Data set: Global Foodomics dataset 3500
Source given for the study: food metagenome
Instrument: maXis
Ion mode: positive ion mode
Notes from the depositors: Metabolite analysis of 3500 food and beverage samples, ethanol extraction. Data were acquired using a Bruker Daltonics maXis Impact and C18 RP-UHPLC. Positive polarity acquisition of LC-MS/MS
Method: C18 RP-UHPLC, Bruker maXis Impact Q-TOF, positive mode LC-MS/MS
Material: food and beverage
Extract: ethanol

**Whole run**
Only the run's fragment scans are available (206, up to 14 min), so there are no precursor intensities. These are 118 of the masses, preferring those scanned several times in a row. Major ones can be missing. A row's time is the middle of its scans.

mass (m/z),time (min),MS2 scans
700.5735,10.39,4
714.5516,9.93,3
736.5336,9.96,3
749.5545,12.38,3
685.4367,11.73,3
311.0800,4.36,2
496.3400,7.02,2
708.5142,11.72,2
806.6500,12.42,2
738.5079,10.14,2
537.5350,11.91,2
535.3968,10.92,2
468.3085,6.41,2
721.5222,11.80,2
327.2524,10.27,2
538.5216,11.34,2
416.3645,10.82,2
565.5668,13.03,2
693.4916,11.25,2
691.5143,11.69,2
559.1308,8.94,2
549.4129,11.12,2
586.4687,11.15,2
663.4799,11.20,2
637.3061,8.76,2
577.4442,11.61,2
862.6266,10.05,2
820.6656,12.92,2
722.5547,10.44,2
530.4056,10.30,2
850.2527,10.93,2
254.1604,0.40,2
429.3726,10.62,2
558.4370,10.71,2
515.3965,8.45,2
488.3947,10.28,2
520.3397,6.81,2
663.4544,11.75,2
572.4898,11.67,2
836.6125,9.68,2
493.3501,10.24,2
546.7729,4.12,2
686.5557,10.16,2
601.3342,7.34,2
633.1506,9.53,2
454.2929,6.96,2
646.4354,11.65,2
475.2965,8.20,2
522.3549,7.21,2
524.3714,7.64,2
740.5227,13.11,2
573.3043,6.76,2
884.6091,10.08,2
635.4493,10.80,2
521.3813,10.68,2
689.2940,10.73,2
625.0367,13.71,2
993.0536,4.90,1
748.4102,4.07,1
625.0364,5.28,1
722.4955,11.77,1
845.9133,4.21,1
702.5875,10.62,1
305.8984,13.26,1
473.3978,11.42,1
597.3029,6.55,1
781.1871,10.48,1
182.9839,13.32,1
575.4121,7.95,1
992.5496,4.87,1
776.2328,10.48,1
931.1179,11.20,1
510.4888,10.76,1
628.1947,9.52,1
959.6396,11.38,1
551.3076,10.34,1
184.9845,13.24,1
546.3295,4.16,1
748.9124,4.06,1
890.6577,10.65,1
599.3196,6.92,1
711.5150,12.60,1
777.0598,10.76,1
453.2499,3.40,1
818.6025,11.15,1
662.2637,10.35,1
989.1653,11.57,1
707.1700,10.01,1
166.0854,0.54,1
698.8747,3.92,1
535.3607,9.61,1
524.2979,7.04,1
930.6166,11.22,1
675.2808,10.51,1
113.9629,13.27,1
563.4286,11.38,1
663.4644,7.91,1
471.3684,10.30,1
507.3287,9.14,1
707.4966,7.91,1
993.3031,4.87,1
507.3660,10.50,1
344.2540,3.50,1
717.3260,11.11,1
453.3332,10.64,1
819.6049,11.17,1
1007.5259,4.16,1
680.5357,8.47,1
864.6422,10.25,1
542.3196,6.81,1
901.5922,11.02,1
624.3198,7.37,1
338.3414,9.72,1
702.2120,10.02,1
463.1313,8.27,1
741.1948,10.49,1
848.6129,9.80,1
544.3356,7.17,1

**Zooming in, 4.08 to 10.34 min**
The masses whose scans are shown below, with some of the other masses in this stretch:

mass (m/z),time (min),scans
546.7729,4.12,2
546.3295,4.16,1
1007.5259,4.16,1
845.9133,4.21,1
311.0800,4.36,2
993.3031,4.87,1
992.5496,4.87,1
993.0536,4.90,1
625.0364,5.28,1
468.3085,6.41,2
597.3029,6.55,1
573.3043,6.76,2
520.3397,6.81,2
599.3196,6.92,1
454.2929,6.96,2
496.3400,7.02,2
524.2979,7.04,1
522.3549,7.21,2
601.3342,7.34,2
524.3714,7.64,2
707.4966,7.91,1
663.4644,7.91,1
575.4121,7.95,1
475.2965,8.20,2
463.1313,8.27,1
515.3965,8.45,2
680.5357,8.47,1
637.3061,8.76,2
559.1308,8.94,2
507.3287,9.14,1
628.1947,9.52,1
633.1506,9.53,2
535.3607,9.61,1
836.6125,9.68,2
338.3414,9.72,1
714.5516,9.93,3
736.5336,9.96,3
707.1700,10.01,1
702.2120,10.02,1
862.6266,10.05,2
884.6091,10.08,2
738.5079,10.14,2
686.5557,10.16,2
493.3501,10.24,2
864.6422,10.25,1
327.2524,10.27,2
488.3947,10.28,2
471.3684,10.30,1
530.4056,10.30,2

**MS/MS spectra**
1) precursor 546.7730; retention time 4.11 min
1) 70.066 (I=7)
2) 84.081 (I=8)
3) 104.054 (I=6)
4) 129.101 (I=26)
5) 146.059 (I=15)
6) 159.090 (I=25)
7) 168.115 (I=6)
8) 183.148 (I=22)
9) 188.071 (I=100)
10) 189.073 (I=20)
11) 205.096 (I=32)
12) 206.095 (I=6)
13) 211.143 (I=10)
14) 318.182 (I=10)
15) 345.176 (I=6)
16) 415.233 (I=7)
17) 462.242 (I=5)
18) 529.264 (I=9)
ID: Low-mass fragments fit 159.090 C10H11N2+, 84.081 C5H10N+. Commonly read as 159.090 (tryptophan immonium), though other structures fit. No formula scored well. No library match.

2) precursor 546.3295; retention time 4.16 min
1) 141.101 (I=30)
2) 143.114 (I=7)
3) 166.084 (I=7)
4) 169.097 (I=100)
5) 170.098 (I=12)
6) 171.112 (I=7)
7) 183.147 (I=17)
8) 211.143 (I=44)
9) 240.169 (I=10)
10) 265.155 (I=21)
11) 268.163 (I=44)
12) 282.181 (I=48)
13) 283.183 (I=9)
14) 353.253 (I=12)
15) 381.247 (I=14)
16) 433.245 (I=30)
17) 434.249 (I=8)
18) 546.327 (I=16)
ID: [M+H]+ of C28H43N5O6; a weak lead is CCC(C)C(N)C(=O)N1CCCC1C(=O)NC(C)C(=O)NC(C(=O)NC(Cc1ccccc1)C(=O)O)C(C)C or something close to it. Confidence 0.52.
Candidates for C28H43N5O6 [M+H]+, with the chance of each: 41% CCC(C)C(N)C(=O)N1CCCC1C(=O)NC(C)C(=O)NC(C(=O)NC(Cc1ccccc1)C(=O)O)C(C)C; 4% CC(C)CC(N)C(=O)N1CCCC1C(=O)NC(C)C(=O)NC(C(=O)NC(Cc1ccccc1)C(=O)O)C(C)C (in silico); 55% something else
Peak assignments: 546.327 precursor; 381.247 C19H33N4O4+; 353.253 C18H33N4O3+; 282.181 C14H24N3O3+; 268.163 C13H22N3O3+; 265.155 C14H21N2O3+; 240.169 C12H22N3O2+; 211.143 C11H19N2O2+; 171.112 C8H15N2O2+; 169.097 C8H13N2O2+; 141.101 C7H13N2O+

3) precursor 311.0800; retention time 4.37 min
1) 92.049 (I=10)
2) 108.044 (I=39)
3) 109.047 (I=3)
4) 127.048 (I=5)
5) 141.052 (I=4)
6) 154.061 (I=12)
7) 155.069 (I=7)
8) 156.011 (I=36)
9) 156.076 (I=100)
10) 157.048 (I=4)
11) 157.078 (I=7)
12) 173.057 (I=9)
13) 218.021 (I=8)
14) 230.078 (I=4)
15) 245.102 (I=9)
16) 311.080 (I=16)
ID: Likely Sulfadimethoxine, COc1cc(NS(=O)(=O)c2ccc(N)cc2)nc(OC)n1 (C12H14N4O4S, [M+H]+). Confidence 0.79.
Candidates for C12H14N4O4S [M+H]+, with the chance of each: 79% Sulfadimethoxine, COc1cc(NS(=O)(=O)c2ccc(N)cc2)nc(OC)n1; 9% sulphamoprine, COc1cc(OC)nc(NS(=O)(=O)c2ccc(N)cc2)n1; 5% Sulfadoxine, COc1ncnc(NS(=O)(=O)c2ccc(N)cc2)c1OC; 7% something else
Peak assignments: 311.080 precursor; 245.102 C12H13N4O2+ (loss of H2O2S); 218.021 C6H8N3O4S+ (loss of C6H7N); 157.048 C7H9O4+; 156.076 C6H10N3O2+; 156.011 C6H6NO2S+; 154.061 C6H8N3O2+; 108.044 C6H6NO+; 92.049 C6H6N+

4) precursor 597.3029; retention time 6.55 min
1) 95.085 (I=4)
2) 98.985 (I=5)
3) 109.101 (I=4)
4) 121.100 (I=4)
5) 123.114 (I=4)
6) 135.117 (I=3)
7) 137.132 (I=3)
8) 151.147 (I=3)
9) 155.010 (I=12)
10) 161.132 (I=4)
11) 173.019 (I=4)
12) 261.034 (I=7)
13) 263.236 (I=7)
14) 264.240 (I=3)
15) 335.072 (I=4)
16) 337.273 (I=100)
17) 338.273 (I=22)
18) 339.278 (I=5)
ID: A weak lead: LPI 18:2, C27H49O12P, [M+H]+. Confidence 0.67.
Peak assignments: 337.273 C21H37O3+; 263.236 C18H31O+; 155.010 C3H8O5P+; 109.101 C8H13+; 98.985 H4O4P+; 95.085 C7H11+

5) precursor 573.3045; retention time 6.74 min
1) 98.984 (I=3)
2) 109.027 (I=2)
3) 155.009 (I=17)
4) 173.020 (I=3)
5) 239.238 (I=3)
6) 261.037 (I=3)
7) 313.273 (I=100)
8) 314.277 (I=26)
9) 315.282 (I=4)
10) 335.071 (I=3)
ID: Likely the lipid LPI 16:0 (C25H49O12P, [M+H]+). Confidence 0.90.
Peak assignments: 313.273 C19H37O3+; 155.009 C3H8O5P+

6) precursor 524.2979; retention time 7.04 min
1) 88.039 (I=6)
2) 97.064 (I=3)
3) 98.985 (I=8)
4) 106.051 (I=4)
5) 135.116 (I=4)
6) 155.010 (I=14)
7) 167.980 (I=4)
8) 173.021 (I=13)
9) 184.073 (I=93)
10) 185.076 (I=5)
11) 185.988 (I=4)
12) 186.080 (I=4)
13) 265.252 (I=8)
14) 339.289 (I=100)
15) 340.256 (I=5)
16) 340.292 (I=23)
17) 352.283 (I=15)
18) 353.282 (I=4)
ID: A weak lead: LPS 18:1, C24H46NO9P, [M+H]+. Confidence 0.64.
Peak assignments: 352.283 C21H38NO3+; 339.289 C21H39O3+; 265.252 C18H33O+; 184.073 C5H15NO4P+; 173.021 C3H10O6P+; 155.010 C3H8O5P+; 88.039 C3H6NO2+

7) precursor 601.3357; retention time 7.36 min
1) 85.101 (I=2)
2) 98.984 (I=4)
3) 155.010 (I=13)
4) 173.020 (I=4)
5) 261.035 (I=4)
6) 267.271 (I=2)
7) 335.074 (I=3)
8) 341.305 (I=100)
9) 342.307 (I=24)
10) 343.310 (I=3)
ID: Likely the lipid LPI 18:0 (C27H53O12P, [M+H]+). Confidence 0.78.
Peak assignments: 341.305 C21H41O3+; 173.020 C3H10O6P+; 155.010 C3H8O5P+; 98.984 H4O4P+

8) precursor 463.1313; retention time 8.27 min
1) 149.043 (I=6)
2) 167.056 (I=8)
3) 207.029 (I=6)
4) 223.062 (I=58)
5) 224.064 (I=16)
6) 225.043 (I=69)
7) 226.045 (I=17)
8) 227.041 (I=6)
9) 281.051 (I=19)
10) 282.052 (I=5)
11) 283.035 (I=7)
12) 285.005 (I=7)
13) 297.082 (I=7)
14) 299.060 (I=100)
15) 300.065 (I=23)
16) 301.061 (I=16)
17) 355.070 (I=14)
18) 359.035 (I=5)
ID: No formula scored well. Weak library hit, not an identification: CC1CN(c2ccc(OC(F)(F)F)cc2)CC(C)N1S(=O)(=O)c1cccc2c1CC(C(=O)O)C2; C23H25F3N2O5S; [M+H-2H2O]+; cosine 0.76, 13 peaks.

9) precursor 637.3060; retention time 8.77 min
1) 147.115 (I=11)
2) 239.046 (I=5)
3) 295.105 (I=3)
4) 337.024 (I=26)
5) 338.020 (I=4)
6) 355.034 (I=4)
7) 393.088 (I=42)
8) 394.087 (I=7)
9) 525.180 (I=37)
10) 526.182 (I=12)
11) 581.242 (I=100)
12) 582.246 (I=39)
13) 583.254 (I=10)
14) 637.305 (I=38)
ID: Best ion formula, uncertain: C33H51O8P2+. Confidence 0.58.
Candidates for C33H50O8P2 [M+H]+, with the chance of each: 47% CC(C)(C)c1ccc(OP2(=O)OCC3(CO2)COP(=O)(Oc2ccc(C(C)(C)C)cc2C(C)(C)C)OC3)c(C(C)(C)C)c1; 53% something else
Peak assignments: 637.305 precursor; 583.254 C29H45O8P2+ (loss of C4H6); 581.242 C29H43O8P2+ (loss of C4H8); 525.180 C25H35O8P2+; 393.088 C15H23O8P2+; 239.046 C11H12O4P+; 147.115 C11H15+

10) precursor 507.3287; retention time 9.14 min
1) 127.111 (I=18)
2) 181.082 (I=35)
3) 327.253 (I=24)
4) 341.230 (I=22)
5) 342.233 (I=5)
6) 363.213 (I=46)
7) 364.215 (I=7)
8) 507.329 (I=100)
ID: Best ion formula, uncertain: C27H48NaO7+.
Peak assignments: 507.329 precursor; 363.213 C19H32NaO5+; 327.253 C19H35O4+; 181.082 C8H14NaO3+; 127.111 C8H15O+

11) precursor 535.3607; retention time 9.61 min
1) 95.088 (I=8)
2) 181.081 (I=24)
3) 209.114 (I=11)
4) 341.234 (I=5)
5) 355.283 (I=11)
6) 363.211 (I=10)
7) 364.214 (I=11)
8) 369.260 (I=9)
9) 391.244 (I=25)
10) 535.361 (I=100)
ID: Best ion formula, uncertain: C29H52NaO7+.
Peak assignments: 535.361 precursor; 391.244 C21H36NaO5+; 363.211 C19H32NaO5+; 209.114 C10H18NaO3+

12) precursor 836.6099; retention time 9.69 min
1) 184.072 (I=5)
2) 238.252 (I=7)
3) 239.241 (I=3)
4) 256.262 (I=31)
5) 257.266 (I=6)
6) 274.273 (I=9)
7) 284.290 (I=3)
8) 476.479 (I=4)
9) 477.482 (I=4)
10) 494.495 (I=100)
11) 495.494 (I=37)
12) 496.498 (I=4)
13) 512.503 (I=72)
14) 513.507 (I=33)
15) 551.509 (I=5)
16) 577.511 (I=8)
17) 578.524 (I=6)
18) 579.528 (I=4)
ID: Likely the lipid Hex2Cer 32:0;O2 (C44H85NO13, [M+H]+). Confidence 0.73.
Peak assignments: 512.503 C32H66NO3+; 494.495 C32H64NO2+; 476.479 C32H62NO+; 274.273 C16H36NO2+; 256.262 C16H34NO+; 238.252 C16H32N+

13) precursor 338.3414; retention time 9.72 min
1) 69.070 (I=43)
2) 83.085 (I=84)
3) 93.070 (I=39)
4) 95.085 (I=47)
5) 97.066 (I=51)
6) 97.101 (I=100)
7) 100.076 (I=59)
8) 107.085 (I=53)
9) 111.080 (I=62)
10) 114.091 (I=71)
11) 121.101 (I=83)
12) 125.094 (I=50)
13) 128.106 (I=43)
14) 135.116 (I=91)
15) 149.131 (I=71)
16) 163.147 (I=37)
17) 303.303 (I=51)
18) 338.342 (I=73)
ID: Ion C22H44NO+, likely [M+H]+ of C22H43NO; structure open. Confidence 0.96. Class: Fatty Acyls.
Peak assignments: 338.342 precursor; 303.303 C22H39+ (loss of H2O + NH3); 163.147 C12H19+; 149.131 C11H17+; 135.116 C10H15+; 128.106 C7H14NO+; 121.101 C9H13+; 114.091 C6H12NO+; 111.080 C7H11O+; 107.085 C8H11+; 100.076 C5H10NO+; 97.101 C7H13+; 97.066 C6H9O+; 95.085 C7H11+; 93.070 C7H9+; 83.085 C6H11+; 69.070 C5H9+

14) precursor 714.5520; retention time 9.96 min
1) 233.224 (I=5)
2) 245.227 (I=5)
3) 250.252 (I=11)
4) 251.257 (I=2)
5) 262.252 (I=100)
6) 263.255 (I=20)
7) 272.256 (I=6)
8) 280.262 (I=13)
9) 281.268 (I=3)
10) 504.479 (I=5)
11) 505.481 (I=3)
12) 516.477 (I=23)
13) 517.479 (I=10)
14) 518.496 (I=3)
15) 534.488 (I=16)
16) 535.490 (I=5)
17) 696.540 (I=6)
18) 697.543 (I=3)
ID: A weak lead: HexCer 34:2;O3, C40H75NO9, [M+H]+. Confidence 0.53.
Peak assignments: 696.540 C40H74NO8+ (loss of H2O); 534.488 C34H64NO3+; 516.477 C34H62NO2+; 504.479 C33H62NO2+; 280.262 C18H34NO+; 272.256 C16H34NO2+; 262.252 C18H32N+; 250.252 C17H32N+; 245.227 C18H29+

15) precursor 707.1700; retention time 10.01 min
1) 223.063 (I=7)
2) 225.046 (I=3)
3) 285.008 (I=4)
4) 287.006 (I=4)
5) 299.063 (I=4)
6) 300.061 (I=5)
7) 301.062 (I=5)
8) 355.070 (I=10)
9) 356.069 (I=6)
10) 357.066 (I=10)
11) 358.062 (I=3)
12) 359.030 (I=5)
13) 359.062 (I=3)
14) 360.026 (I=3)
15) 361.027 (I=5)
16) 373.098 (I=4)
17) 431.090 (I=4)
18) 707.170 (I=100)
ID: Reads as siloxane background ion. This scan alone may not settle the call. Confidence 0.93.

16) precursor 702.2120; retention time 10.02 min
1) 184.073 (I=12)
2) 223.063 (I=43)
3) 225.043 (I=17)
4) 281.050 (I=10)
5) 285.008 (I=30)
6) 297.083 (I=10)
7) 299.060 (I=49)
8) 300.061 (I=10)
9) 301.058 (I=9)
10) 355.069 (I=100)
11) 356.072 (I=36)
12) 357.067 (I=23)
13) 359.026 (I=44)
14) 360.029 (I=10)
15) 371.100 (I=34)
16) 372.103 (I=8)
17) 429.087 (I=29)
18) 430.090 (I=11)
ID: Reads as siloxane background ion. Confidence 0.95.

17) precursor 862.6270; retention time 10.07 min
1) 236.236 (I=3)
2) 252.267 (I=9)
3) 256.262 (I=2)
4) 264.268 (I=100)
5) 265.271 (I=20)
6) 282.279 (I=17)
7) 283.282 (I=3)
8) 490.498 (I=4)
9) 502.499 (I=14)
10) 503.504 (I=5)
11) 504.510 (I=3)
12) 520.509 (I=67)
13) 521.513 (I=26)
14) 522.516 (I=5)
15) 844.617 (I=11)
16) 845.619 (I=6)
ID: C46H87NO13, seen as [M+H]+: Hex2Cer 18:1;O2/16:0.
Peak assignments: 844.617 C46H86NO12+ (loss of H2O); 520.509 C34H66NO2+; 502.499 C34H64NO+; 490.498 C33H64NO+; 282.279 C18H36NO+; 264.268 C18H34N+; 256.262 C16H34NO+; 252.267 C17H34N+

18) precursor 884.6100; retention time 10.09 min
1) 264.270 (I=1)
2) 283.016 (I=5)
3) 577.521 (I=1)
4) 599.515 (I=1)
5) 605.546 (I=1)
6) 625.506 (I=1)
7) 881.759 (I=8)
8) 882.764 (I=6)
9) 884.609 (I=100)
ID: Comes out with scan 17, and together they fit one molecule, C46H87NO13, as [M+H]+ there and [M+Na]+ here. So this ion is probably C46H87NNaO13+.

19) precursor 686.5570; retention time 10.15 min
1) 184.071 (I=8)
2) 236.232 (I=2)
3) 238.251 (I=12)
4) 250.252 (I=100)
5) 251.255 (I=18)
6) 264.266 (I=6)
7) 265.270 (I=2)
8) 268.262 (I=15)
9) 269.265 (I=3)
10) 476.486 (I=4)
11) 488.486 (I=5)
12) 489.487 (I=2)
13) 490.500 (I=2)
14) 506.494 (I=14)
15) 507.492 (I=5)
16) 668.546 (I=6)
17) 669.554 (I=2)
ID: A weak lead: HexCer 33:1;O2, C39H75NO8, [M+H]+. Confidence 0.56.
Peak assignments: 668.546 C39H74NO7+ (loss of H2O); 507.492 C37H63+; 506.494 C33H64NO2+; 268.262 C17H34NO+; 264.266 C18H34N+; 250.252 C17H32N+; 238.251 C16H32N+

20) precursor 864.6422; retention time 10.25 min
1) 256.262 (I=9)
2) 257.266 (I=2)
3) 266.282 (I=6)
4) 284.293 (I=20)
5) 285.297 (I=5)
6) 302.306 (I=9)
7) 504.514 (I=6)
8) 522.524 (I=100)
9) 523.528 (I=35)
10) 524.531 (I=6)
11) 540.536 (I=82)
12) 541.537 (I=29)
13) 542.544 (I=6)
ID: A weak lead: Hex2Cer 34:0;O2, C46H89NO13, [M+H]+. Confidence 0.63.
Peak assignments: 540.536 C34H70NO3+; 522.524 C34H68NO2+; 504.514 C34H66NO+; 302.306 C18H40NO2+; 284.293 C18H38NO+; 266.282 C18H36N+; 256.262 C16H34NO+

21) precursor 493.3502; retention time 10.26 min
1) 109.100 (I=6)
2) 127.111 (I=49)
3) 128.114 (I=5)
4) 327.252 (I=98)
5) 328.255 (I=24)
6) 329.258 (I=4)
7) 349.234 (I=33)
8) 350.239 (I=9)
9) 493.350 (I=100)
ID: Best ion formula, uncertain: C27H50NaO6+.
Peak assignments: 493.350 precursor; 349.234 C19H34NaO4+; 327.252 C19H35O4+; 127.111 C8H15O+; 109.100 C8H13+

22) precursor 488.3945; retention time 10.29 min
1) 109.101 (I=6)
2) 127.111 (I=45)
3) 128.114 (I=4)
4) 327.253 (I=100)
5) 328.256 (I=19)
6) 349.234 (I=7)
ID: Best ion formula, uncertain: C27H54NO6+.
Peak assignments: 327.253 C19H35O4+; 127.111 C8H15O+; 109.101 C8H13+

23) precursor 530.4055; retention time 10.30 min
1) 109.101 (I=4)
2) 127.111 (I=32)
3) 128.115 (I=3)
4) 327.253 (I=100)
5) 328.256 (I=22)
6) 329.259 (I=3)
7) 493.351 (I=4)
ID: Ion C29H56NO7+, likely [M+NH4]+ of C29H52O7; structure open. Confidence 0.96.
Peak assignments: 327.253 C19H35O4+; 127.111 C8H15O+; 109.101 C8H13+

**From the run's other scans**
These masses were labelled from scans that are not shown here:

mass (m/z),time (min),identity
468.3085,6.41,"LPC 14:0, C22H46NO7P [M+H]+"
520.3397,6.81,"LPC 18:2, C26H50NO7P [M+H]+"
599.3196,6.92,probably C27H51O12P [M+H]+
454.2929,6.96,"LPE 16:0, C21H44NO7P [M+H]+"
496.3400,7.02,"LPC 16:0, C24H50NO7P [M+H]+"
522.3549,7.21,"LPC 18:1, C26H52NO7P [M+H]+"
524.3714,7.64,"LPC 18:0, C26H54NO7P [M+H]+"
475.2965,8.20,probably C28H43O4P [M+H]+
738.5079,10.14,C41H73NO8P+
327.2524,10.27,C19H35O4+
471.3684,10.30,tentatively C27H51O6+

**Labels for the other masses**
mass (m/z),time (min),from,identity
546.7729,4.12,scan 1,not assigned
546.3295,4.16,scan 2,"tentatively CCC(C)C(N)C(=O)N1CCCC1C(=O)NC(C)C(=O)NC(C(=O)NC(Cc1ccccc1)C(=O)O)C(C)C or an isomer, C28H43N5O6 [M+H]+"
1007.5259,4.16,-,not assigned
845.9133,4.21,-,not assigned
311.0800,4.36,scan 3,"likely Sulfadimethoxine, C12H14N4O4S [M+H]+, often an added standard"
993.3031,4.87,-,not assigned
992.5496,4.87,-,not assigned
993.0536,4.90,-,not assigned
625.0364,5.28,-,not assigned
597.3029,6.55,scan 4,"tentatively LPI 18:2, C27H49O12P [M+H]+"
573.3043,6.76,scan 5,"likely LPI 16:0, C25H49O12P [M+H]+"
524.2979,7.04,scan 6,"tentatively LPS 18:1, C24H46NO9P [M+H]+"
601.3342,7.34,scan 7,"likely LPI 18:0, C27H53O12P [M+H]+"
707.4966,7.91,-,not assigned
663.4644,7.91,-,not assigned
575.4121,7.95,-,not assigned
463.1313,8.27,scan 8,not assigned
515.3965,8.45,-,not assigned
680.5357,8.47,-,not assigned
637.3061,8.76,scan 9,tentatively C33H51O8P2+
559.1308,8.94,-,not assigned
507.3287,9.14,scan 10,tentatively C27H48NaO7+
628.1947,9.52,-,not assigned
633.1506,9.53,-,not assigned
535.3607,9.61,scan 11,tentatively C29H52NaO7+
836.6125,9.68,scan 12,"likely Hex2Cer 32:0;O2, C44H85NO13 [M+H]+"
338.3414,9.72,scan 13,probably C22H43NO [M+H]+
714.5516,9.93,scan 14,"tentatively HexCer 34:2;O3, C40H75NO9 [M+H]+"
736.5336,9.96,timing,probably [M+Na]+ of the molecule that gives 714.5516 (tentatively HexCer 34:2;O3)
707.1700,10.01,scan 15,probably a siloxane background ion
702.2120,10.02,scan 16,probably a siloxane background ion
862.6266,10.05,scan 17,"putatively Hex2Cer 18:1;O2/16:0, C46H87NO13 [M+H]+"
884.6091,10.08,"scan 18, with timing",probably [M+Na]+ of the molecule that gives 862.6266 (putatively Hex2Cer 18:1;O2/16:0)
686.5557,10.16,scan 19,"tentatively HexCer 33:1;O2, C39H75NO8 [M+H]+"
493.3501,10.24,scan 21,tentatively C27H50NaO6+
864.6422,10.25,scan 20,"tentatively Hex2Cer 34:0;O2, C46H89NO13 [M+H]+"
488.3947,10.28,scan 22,tentatively C27H54NO6+
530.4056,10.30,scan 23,probably C29H52O7 [M+NH4]+

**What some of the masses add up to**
- At 9.93 min, 2 masses probably come from one molecule, tentatively HexCer 34:2;O3 (C40H75NO9): 714.5516 [M+H]+ and 736.5336 [M+Na]+.
- At 10.05 min, 2 masses probably come from one molecule, putatively Hex2Cer 18:1;O2/16:0 (C46H87NO13): 862.6266 [M+H]+ and 884.6091 [M+Na]+.